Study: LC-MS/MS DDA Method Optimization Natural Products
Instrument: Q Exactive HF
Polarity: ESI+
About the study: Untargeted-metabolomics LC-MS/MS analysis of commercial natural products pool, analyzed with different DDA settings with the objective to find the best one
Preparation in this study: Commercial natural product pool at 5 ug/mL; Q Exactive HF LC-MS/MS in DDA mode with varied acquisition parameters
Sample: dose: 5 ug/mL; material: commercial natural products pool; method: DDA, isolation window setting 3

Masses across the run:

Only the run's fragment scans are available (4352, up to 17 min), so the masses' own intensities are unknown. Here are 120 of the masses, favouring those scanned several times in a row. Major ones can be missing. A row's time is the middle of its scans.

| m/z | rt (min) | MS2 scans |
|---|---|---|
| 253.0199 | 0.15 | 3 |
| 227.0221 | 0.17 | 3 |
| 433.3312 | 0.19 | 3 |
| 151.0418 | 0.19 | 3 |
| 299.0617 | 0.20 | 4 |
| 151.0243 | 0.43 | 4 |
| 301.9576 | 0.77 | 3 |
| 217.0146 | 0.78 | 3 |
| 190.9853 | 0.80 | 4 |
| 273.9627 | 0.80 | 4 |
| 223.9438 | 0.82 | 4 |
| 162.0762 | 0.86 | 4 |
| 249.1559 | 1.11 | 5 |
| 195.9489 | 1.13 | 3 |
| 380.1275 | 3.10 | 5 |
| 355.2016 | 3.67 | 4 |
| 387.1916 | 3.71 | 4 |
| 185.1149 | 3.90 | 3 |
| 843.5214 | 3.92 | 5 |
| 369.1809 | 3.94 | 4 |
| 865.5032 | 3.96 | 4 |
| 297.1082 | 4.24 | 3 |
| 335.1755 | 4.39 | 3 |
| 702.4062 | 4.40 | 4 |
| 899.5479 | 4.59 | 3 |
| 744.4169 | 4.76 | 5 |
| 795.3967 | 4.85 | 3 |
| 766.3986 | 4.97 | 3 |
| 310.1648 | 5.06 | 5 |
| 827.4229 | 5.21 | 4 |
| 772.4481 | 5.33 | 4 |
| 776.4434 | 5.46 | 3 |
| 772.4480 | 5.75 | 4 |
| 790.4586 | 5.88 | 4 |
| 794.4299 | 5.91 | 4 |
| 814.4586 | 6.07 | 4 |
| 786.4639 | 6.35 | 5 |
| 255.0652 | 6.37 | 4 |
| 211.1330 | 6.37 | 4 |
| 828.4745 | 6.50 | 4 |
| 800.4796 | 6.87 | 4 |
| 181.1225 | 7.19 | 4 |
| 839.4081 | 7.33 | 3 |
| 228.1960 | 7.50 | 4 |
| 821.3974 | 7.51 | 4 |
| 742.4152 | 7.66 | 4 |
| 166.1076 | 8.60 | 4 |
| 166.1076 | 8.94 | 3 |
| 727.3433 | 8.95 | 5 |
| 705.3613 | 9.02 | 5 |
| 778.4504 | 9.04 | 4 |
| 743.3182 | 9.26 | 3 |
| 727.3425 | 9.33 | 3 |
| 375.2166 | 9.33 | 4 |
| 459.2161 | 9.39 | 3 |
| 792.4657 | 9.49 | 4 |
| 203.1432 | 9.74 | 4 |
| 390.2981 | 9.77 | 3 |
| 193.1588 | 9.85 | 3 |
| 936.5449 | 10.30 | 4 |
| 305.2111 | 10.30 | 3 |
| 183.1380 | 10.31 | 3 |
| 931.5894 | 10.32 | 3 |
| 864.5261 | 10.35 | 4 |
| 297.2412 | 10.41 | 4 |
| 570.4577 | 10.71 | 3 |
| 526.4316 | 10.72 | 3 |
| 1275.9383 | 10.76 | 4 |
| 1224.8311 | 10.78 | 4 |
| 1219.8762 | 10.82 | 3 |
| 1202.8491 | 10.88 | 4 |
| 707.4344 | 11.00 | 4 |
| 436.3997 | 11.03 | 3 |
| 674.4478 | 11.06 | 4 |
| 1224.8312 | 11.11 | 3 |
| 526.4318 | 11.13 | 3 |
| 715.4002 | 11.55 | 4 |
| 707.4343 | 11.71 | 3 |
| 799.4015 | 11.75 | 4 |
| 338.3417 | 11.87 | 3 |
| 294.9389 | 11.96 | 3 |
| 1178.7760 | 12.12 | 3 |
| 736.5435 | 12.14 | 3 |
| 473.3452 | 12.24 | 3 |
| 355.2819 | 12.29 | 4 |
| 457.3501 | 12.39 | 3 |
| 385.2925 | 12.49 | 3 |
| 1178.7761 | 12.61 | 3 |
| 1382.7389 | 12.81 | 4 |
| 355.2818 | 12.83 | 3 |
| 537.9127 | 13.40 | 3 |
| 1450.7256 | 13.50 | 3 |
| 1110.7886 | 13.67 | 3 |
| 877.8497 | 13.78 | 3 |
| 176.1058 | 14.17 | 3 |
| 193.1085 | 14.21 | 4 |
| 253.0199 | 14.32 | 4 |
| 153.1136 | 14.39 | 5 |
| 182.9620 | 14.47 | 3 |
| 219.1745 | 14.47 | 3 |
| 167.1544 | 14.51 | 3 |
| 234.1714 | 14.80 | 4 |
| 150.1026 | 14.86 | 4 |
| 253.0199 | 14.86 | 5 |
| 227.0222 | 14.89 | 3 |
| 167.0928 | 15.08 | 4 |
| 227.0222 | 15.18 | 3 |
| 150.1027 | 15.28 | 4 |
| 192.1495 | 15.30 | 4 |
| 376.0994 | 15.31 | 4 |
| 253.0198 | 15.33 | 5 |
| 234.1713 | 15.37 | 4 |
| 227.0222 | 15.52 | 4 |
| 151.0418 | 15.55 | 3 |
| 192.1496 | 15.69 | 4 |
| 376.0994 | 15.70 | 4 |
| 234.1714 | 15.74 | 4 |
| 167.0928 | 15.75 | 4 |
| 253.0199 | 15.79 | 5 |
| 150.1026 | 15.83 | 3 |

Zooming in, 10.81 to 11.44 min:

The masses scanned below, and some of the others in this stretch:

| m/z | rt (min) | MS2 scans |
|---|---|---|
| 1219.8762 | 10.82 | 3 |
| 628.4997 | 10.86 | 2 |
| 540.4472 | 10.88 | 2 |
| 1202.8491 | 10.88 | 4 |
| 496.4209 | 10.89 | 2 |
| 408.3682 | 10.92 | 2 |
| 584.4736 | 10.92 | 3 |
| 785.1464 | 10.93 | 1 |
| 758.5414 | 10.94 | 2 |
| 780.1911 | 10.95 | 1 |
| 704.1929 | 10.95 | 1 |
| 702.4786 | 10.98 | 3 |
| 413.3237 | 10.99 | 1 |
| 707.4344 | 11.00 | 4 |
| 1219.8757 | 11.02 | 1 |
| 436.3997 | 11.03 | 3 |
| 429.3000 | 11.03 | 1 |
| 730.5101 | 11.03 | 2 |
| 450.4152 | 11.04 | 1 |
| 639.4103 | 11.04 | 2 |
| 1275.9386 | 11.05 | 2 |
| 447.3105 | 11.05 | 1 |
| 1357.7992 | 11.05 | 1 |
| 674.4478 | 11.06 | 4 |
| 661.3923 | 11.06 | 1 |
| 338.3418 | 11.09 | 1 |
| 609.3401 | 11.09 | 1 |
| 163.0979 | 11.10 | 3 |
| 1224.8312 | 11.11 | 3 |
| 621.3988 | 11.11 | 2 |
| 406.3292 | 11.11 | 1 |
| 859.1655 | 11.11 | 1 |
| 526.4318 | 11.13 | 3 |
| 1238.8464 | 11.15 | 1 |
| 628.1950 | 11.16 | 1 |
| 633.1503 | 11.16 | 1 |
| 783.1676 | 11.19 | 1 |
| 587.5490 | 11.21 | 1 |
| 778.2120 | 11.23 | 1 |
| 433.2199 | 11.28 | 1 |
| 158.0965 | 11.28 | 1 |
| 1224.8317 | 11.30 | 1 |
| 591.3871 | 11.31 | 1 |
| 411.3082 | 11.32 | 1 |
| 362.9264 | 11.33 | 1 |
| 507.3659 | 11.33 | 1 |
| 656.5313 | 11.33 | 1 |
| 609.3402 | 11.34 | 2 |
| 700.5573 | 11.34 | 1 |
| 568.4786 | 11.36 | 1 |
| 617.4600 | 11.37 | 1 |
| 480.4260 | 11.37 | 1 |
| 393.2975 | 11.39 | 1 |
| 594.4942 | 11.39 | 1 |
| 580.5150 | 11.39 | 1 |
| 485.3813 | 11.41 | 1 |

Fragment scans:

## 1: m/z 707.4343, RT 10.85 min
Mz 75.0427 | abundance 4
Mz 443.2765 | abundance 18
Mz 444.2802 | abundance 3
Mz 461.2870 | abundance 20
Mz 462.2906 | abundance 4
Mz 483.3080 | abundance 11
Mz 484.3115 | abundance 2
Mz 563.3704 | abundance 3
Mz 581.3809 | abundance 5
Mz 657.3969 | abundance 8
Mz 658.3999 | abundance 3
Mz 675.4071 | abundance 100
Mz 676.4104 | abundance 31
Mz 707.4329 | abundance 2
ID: Tentatively CCC1(C2OC(C3OC(CO)(OC)C(C)CC3C)CC2C)CCC(C2(C)CCC3(CC(O)C(C)C(C(C)C(OC)C(C)C(=O)O)O3)O2)O1 or a related isomer (C37H64O11, [M+Na]+). (p = 0.52). Likely class: Fatty Acyls.
Peak assignments: 707.4329: precursor | 675.4071: C36H60NaO10+ | 483.3080: C28H44NaO5+ | 461.2870: C25H42NaO6+ | 443.2765: C25H40NaO5+
Possible structures for C37H64O11 [M+Na]+ (probability): CCC1(C2OC(C3OC(CO)(OC)C(C)CC3C)CC2C)CCC(C2(C)CCC3(CC(O)C(C)C(C(C)C(OC)C(C)C(=O)O)O3)O2)O1 (0.19) | CCC1(C2OC(C3OC(O)(CO)C(C)CC3C)CC2C)CCC(C2(C)CCC3(CC(O)C(C)C(C(C)C(OC)C(C)C(=O)OC)O3)O2)O1 (0.16) | Kijimicin, CCC(O)C1(C)CC(C)C(O)(C2CC(C)C(C3(C)CCC(C4CCC5(O4)OC(C(C)C(OC)C(C)C(=O)O)C(C)C(OC)C5C)O3)O2)O1 (0.07) | CCC1(C2CCC(CC)(C3OC(C4OC(O)(CO)C(C)CC4C)CC3C)O2)CCC2(CC(O)C(C)C(C(C)C(OC)C(C)C(=O)O)O2)O1 (0.04) | other (0.54)

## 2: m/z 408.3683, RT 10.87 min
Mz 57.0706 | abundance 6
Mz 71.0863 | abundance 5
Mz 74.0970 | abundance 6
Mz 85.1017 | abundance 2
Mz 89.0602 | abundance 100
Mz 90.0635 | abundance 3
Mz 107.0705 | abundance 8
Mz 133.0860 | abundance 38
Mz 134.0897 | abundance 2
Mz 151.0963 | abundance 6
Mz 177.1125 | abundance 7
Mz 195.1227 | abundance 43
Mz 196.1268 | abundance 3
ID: Tentatively 2-[2-[2-(2-tetradecoxyethoxy)ethoxy]ethoxy]ethanol, CCCCCCCCCCCCCCOCCOCCOCCOCCO or a related isomer (C22H46O5, [M+NH4]+). (p = 0.64). Likely class: Organooxygen compounds.
Peak assignments: 195.1227: C8H19O5+ | 151.0963: C6H15O4+ | 107.0705: C4H11O3+ | 71.0863: C5H11+ | 57.0706: C4H9+

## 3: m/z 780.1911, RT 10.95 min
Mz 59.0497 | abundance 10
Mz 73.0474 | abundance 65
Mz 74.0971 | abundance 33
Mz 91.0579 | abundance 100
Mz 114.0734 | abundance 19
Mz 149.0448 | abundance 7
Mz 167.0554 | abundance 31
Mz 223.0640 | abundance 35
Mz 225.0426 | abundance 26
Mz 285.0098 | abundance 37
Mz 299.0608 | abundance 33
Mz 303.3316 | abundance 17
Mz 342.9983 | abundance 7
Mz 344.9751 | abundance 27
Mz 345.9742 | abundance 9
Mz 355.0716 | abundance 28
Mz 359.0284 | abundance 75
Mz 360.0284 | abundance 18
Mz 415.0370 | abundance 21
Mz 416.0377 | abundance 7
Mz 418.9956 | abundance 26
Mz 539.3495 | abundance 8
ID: Reads as siloxane background ion. (p = 0.95)

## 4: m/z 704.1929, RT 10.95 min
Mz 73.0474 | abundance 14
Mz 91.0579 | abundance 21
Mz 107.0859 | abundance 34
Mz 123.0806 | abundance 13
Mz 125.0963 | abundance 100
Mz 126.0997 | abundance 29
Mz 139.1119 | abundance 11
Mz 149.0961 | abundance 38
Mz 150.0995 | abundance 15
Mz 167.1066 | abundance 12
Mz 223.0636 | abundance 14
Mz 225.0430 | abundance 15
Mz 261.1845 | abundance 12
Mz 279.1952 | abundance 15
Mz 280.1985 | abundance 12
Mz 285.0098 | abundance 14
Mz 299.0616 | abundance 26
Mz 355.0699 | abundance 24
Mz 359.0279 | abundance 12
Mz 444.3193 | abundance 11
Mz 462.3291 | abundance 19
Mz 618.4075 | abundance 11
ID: Low-mass fragments fit 149.0961 C10H13O+, 139.1119 C9H15O+, 125.0963 C8H13O+, 123.0806 C8H11O+, 107.0859 C8H11+.

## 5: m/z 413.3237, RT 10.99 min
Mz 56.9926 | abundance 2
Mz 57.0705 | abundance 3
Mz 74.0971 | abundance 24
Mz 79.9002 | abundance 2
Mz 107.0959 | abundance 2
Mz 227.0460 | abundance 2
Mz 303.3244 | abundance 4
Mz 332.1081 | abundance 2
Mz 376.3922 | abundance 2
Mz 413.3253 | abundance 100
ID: Elutes with scan 2, and together they fit one molecule, C22H46O5, as [M+NH4]+ there and [M+Na]+ here. The ion is then C22H46NaO5+.

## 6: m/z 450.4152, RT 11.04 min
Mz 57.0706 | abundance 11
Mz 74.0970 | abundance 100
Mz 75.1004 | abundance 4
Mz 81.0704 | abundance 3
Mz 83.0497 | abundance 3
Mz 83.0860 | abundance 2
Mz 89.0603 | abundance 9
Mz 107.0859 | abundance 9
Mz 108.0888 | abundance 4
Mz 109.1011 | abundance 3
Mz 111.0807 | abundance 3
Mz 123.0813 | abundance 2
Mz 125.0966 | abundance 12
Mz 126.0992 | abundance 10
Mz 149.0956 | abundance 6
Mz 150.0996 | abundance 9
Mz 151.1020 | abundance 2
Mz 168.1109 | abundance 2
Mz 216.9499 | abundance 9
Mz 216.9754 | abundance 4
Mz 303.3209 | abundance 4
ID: Low-mass fragments fit 125.0966 C8H13O+, 107.0859 C8H11+, 89.0603 C4H9O2+, 74.0970 C4H12N+.

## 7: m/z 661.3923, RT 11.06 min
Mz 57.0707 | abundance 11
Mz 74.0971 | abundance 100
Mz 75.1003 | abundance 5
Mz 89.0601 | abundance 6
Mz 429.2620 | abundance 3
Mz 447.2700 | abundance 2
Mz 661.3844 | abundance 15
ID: The ion is C35H58NaO10+. Another ion of the same compound would help confirm this. Some main peaks are unassigned, so the spectrum may be mixed.

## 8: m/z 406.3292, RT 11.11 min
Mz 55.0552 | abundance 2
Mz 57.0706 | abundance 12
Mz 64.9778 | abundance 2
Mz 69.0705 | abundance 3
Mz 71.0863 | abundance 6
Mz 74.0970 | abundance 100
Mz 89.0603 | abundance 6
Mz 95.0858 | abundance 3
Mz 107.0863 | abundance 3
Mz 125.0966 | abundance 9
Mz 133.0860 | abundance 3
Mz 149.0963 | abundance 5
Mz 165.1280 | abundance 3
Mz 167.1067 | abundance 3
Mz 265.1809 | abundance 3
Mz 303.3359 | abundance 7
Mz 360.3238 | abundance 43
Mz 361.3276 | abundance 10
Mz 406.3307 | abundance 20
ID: Best ion formula, uncertain: C23H45NNaO3+. (p = 0.53).
Peak assignments: 406.3307: precursor | 360.3238: C22H43NNaO+ | 149.0963: C10H13O+ | 125.0966: C8H13O+ | 74.0970: C4H12N+ | 71.0863: C5H11+ | 57.0706: C4H9+

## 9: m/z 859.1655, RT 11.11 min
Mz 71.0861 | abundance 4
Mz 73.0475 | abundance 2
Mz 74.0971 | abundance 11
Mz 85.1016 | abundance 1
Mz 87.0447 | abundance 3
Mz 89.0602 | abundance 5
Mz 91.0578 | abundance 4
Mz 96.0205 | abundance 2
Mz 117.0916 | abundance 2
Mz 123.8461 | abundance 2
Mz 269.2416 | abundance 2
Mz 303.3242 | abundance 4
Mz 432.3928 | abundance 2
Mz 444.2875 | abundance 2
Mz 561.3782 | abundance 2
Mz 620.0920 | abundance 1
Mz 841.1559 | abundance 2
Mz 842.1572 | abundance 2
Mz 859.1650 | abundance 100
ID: Losses from the precursor: H2O to 841.1559. Low-mass fragments fit 117.0916 C6H13O2+, 89.0602 C4H9O2+, 87.0447 C4H7O2+, 85.1016 C6H13+, 71.0861 C5H11+.

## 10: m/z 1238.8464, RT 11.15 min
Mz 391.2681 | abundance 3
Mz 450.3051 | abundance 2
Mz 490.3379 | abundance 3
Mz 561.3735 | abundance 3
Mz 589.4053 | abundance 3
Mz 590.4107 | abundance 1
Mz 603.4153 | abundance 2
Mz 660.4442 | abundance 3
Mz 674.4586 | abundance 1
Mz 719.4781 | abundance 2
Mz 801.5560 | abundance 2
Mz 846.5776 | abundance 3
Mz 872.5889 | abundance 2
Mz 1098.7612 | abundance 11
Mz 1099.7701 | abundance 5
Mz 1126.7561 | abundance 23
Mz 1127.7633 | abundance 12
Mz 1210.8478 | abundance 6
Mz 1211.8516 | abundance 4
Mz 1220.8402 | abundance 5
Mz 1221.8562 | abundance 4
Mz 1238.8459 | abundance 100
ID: Ion C63H113N11NaO12+, likely [M+Na]+ of C63H113N11O12; structure open. (p = 0.93). Likely class: Peptidomimetics. This scan alone may not settle the call.
Peak assignments: 1238.8459: precursor | 1220.8402: C63H111N11NaO11+ | 1126.7561: C56H101N11NaO11+ | 1099.7701: C55H102N11NaO10+• | 1098.7612: C55H101N11NaO10+
Possible structures for C63H113N11O12 [M+Na]+ (probability): Alisporivir, CC=CCC(C)C(O)C1C(=O)NC(CC)C(=O)N(C)C(C)C(=O)N(CC)C(C(C)C)C(=O)NC(C(C)C)C(=O)N(C)C(CC(C)C)C(=O)NC(C)C(=O)NC(C)C(=O)N(C)C(CC(C)C)C(=O)N(C)C(CC(C)C)C(=O)N(C)C(C(C)C)C(=O)N1C (0.20) | CC=CCC(C)C(O)C1C(=O)NC(CC)C(=O)N(C)C(C)C(=O)N(C)C(CC(C)C)C(=O)NC(C(C)C)C(=O)N(C)C(CC(C)C)C(=O)NC(C)C(=O)NC(C)C(=O)N(C)C(CC(C)C)C(=O)N(C)C(CC(C)C)C(=O)N(C)C(C(C)C)C(=O)N1C (0.16) | CC=CCC(C)C(O)C1C(=O)NC(CC)C(=O)N(C)CC(=O)N(C)C(CC(C)CC)C(=O)NC(C(C)C)C(=O)N(C)C(CC(C)C)C(=O)NC(C)C(=O)NC(C)C(=O)N(C)C(CC(C)C)C(=O)N(C)C(CC(C)C)C(=O)N(C)C(C(C)C)C(=O)N1C (0.08) | CC=CCC(C)C(O)C1C(=O)NC(CC)C(=O)N(C)CC(=O)N(C)C(CCC(C)C)C(=O)NC(C(C)C)C(=O)N(C)C(CC(C)C)C(=O)NC(C)C(=O)NC(C)C(=O)N(C)C(CC(C)C)C(=O)N(C)C(CC(C)C)C(=O)N(C)C(C(C)C)C(=O)N1C (0.06) | CC=CCC(C)C(O)C1C(=O)NC(CC)C(=O)N(C)CC(=O)N(C)C(CC(C)C)C(=O)NC(C(C)C)C(=O)N(C)C(CC(C)C)C(=O)NC(C)C(=O)N(C)C(C)C(=O)N(C)C(CC(C)C)C(=O)N(C)C(CC(C)C)C(=O)N(C)C(C(C)C)C(=O)N1C (0.06) | other (0.44)

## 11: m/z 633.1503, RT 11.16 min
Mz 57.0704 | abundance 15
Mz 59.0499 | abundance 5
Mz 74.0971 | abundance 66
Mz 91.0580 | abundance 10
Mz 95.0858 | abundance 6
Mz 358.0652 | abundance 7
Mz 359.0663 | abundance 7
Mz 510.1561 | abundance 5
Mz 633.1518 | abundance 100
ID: Low-mass fragments fit 95.0858 C7H11+, 57.0704 C4H9+.

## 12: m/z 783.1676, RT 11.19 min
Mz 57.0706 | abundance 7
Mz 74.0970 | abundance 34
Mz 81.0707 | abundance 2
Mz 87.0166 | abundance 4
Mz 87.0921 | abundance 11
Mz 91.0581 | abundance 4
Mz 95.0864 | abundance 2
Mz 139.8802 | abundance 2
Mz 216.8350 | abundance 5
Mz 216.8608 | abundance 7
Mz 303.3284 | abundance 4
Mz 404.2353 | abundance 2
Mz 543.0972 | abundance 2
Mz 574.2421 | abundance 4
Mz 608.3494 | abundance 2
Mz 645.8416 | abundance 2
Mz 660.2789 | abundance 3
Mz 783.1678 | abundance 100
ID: Low-mass fragments fit 87.0921 C4H11N2+, 74.0970 C4H12N+.

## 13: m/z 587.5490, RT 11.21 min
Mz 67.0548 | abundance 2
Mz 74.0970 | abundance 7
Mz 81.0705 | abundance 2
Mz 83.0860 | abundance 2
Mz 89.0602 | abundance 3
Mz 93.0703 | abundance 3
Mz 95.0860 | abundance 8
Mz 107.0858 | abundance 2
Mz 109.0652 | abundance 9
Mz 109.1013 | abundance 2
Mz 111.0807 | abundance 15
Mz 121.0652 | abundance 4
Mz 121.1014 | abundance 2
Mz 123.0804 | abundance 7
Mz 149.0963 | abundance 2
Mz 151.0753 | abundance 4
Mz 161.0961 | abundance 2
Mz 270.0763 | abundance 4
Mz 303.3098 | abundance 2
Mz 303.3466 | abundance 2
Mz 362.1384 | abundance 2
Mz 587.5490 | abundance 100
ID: Low-mass fragments fit 161.0961 C11H13O+, 149.0963 C10H13O+, 123.0804 C8H11O+, 121.1014 C9H13+, 121.0652 C8H9O+, 111.0807 C7H11O+, 109.1013 C8H13+, 109.0652 C7H9O+, 107.0858 C8H11+, 95.0860 C7H11+, 93.0703 C7H9+, 89.0602 C4H9O2+, 83.0860 C6H11+, 74.0970 C4H12N+, 67.0548 C5H7+.

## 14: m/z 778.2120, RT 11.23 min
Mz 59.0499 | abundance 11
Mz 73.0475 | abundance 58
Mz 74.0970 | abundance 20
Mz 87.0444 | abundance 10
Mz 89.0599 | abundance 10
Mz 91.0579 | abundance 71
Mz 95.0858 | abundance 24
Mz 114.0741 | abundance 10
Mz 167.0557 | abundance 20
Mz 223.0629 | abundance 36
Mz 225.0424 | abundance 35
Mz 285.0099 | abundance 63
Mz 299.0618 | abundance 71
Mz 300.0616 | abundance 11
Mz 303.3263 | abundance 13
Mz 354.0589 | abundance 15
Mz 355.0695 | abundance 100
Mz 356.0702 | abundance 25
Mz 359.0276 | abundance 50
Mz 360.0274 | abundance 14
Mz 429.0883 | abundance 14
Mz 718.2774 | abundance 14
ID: Reads as siloxane background ion. (p = 0.95)

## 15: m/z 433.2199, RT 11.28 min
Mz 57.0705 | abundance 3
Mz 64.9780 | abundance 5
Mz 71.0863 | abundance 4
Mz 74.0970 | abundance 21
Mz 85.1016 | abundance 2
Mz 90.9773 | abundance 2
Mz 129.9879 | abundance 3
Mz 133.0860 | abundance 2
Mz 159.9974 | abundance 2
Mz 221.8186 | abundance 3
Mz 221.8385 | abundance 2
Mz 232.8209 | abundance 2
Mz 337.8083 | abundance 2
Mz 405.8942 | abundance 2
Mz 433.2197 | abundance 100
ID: Low-mass fragments fit 133.0860 C6H13O3+, 85.1016 C6H13+, 74.0970 C4H12N+.

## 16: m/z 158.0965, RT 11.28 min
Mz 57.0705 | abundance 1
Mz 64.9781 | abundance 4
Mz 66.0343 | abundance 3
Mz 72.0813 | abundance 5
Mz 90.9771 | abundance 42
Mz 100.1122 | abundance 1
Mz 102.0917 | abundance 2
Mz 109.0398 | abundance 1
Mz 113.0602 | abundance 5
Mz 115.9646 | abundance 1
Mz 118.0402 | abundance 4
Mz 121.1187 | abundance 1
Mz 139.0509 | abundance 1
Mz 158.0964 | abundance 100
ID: Best ion formula, uncertain: C11H12N+. Possibly formed in the source.

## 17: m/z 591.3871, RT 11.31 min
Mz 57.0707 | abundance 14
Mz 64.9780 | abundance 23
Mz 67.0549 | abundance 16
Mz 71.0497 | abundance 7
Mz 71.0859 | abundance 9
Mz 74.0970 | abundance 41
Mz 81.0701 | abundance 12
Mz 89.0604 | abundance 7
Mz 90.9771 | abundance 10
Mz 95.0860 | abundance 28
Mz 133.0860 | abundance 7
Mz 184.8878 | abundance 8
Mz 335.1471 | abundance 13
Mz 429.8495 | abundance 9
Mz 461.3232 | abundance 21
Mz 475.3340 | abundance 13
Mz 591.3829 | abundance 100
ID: Low-mass fragments fit 133.0860 C6H13O3+, 95.0860 C7H11+, 81.0701 C6H9+, 74.0970 C4H12N+, 71.0859 C5H11+, 71.0497 C4H7O+.

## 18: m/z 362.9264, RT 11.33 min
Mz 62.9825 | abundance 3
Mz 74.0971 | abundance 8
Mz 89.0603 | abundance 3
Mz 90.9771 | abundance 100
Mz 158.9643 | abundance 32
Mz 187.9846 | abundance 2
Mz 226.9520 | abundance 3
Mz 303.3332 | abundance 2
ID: Reads as salt cluster ion. (p = 0.94)

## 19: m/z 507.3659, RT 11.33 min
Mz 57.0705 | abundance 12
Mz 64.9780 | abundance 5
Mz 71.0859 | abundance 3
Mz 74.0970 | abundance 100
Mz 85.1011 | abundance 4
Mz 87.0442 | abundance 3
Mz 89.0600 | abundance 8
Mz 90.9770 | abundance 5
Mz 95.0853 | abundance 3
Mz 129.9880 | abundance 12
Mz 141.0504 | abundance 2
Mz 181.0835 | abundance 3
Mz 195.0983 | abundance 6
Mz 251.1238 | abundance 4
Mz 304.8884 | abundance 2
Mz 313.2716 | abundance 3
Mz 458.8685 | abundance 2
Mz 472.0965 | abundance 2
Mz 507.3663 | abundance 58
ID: Best ion formula, uncertain: C28H52NaO6+. This spectrum alone may not be enough to confirm it. Some main peaks are unassigned, so the spectrum may be mixed.

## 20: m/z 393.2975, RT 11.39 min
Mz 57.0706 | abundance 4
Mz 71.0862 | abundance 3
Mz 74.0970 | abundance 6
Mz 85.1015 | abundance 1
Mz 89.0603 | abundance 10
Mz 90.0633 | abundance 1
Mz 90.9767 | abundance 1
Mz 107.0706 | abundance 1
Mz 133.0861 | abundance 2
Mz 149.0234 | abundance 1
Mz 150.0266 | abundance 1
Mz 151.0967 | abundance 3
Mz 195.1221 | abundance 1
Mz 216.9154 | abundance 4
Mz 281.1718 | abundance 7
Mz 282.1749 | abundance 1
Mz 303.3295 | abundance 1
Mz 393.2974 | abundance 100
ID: [M+Na]+ of C22H42O4, probably Di(2-ethylhexyl) adipate, CCCCC(CC)COC(=O)CCCCC(=O)OCC(CC)CCCC. Another ion of the same compound would help confirm this. (p = 0.82).
Peak assignments: 393.2974: precursor | 281.1718: C14H26NaO4+ | 151.0967: C6H15O4+ | 107.0706: C4H11O3+ | 85.1015: C6H13+ | 71.0862: C5H11+ | 57.0706: C4H9+ (piece *CCCC)

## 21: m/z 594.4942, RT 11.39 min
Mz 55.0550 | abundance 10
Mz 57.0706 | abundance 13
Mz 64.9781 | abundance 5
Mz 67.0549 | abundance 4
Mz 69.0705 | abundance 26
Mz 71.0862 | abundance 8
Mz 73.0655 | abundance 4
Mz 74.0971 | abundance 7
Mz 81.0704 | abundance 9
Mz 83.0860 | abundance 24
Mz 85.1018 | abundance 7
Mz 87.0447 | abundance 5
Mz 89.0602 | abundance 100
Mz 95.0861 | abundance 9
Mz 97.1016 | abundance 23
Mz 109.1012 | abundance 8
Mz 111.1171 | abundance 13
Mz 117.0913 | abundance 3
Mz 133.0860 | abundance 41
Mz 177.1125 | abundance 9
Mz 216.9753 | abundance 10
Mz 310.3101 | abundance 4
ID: Tentatively CCCCCCCCC=CCCCCCCCCOCCOCCOCCOCCOCCOCCOCCO or a related isomer (C32H64O8, [M+NH4]+). (p = 0.61). Likely class: Organooxygen compounds.
Peak assignments: 310.3101: C20H40NO+ | 111.1171: C8H15+ | 109.1012: C8H13+ | 97.1016: C7H13+ | 95.0861: C7H11+ | 87.0447: C4H7O2+ | 85.1018: C6H13+ | 83.0860: C6H11+ | 81.0704: C6H9+ | 73.0655: C4H9O+ | 71.0862: C5H11+ | 69.0705: C5H9+ | 67.0549: C5H7+ | 57.0706: C4H9+ | 55.0550: C4H7+

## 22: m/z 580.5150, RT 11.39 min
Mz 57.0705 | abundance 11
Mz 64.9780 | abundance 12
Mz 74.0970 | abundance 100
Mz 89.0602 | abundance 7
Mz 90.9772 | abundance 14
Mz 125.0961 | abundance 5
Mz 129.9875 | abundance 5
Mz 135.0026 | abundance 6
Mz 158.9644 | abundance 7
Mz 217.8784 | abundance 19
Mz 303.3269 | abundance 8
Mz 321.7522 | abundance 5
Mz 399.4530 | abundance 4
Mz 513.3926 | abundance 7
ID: Low-mass fragments fit 89.0602 C4H9O2+, 74.0970 C4H12N+.

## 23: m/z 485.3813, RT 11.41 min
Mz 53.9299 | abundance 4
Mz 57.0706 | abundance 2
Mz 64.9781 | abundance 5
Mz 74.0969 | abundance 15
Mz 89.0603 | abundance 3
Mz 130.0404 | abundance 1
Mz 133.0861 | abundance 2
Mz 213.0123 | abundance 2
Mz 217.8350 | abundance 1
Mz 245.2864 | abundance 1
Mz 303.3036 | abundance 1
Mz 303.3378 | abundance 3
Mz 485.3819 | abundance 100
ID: The ion is C26H54NaO6+. Another ion of the same compound would help confirm this.

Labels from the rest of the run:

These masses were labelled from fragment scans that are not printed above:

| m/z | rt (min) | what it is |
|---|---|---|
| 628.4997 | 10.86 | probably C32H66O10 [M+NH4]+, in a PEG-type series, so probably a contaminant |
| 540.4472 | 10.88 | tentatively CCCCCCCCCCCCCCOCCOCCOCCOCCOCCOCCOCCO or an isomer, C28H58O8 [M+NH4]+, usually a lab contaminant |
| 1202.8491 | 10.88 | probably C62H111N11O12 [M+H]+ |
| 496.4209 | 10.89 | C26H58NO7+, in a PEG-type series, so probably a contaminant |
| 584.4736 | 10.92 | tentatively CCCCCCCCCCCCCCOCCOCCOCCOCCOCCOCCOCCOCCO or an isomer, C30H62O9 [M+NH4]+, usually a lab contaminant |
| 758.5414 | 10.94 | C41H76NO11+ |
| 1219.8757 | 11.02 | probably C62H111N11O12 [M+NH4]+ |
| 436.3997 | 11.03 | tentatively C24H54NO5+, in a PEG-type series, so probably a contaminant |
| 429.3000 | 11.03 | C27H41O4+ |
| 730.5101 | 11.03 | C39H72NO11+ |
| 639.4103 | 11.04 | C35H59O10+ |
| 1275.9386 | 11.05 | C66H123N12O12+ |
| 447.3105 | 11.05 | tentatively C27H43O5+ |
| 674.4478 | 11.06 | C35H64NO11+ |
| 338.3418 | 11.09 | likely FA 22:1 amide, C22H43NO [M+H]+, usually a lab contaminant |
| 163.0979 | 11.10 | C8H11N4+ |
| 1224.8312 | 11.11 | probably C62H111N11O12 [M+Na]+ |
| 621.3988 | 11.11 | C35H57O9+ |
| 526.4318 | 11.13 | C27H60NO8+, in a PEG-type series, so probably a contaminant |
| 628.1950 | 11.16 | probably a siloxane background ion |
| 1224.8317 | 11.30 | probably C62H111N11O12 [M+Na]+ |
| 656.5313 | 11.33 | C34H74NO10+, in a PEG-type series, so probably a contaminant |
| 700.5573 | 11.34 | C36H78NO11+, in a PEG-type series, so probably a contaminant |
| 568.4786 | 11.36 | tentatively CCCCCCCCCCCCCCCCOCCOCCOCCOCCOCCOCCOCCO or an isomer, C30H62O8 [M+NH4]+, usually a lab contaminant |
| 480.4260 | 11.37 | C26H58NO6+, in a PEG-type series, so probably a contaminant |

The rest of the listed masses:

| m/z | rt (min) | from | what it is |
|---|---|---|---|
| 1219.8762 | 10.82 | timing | probably [M+NH4]+ of the molecule that gives 1202.8491 (C62H111N11O12) |
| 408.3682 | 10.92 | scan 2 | tentatively 2-[2-[2-(2-tetradecoxyethoxy)ethoxy]ethoxy]ethanol or an isomer, C22H46O5 [M+NH4]+, usually a lab contaminant |
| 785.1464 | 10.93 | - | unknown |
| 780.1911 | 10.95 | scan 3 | probably a siloxane background ion |
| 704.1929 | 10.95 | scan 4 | unknown |
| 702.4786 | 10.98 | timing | probably [M+NH4]+ of the molecule that gives 707.4344 (C37H64O11) |
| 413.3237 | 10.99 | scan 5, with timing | probably [M+Na]+ of the molecule that gives 408.3682 (C22H46O5), usually a lab contaminant |
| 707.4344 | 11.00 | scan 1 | tentatively CCC1(C2OC(C3OC(CO)(OC)C(C)CC3C)CC2C)CCC(C2(C)CCC3(CC(O)C(C)C(C(C)C(OC)C(C)C(=O)O)O3)O2)O1 or an isomer, C37H64O11 [M+Na]+ |
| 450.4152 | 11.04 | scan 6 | unknown |
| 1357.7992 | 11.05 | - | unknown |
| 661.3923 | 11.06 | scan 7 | probably C35H58NaO10+ (the spectrum may be mixed) |
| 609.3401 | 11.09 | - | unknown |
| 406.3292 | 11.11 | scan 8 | tentatively C23H45NNaO3+ |
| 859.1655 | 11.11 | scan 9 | unknown |
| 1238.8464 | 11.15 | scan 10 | probably C63H113N11O12 [M+Na]+ |
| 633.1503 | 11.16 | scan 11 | unknown |
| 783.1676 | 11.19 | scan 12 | unknown |
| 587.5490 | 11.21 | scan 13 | unknown |
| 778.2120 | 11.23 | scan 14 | probably a siloxane background ion |
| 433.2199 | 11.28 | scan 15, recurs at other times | unknown (perhaps background, or a peak's tail) |
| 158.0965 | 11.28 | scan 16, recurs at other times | tentatively C11H12N+ (perhaps background, or a peak's tail) |
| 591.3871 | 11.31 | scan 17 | unknown |
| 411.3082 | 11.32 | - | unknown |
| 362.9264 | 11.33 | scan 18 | probably a salt cluster ion |
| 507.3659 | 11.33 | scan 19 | tentatively C28H52NaO6+ (the spectrum may be mixed) |
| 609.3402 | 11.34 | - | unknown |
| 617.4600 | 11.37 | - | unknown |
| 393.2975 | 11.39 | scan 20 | likely Di(2-ethylhexyl) adipate, C22H42O4 [M+Na]+, usually a lab contaminant |
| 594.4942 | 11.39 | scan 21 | tentatively CCCCCCCCC=CCCCCCCCCOCCOCCOCCOCCOCCOCCOCCO or an isomer, C32H64O8 [M+NH4]+, usually a lab contaminant |
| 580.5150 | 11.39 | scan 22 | unknown |
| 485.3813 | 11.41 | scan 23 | probably C26H54NaO6+ |

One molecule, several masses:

- At 10.88 min, 2 masses probably come from one molecule, C62H111N11O12: 1202.8491 [M+H]+ and 1219.8762 [M+NH4]+.
- At 10.92 min, 2 masses probably come from one molecule, tentatively 2-[2-[2-(2-tetradecoxyethoxy)ethoxy]ethoxy]ethanol or an isomer (C22H46O5), usually a lab contaminant: 408.3682 [M+NH4]+ and 413.3237 [M+Na]+.
- At 11.00 min, 2 masses probably come from one molecule, tentatively CCC1(C2OC(C3OC(CO)(OC)C(C)CC3C)CC2C)CCC(C2(C)CCC3(CC(O)C(C)C(C(C)C(OC)C(C)C(=O)O)O3)O2)O1 or an isomer (C37H64O11): 707.4344 [M+Na]+ and 702.4786 [M+NH4]+.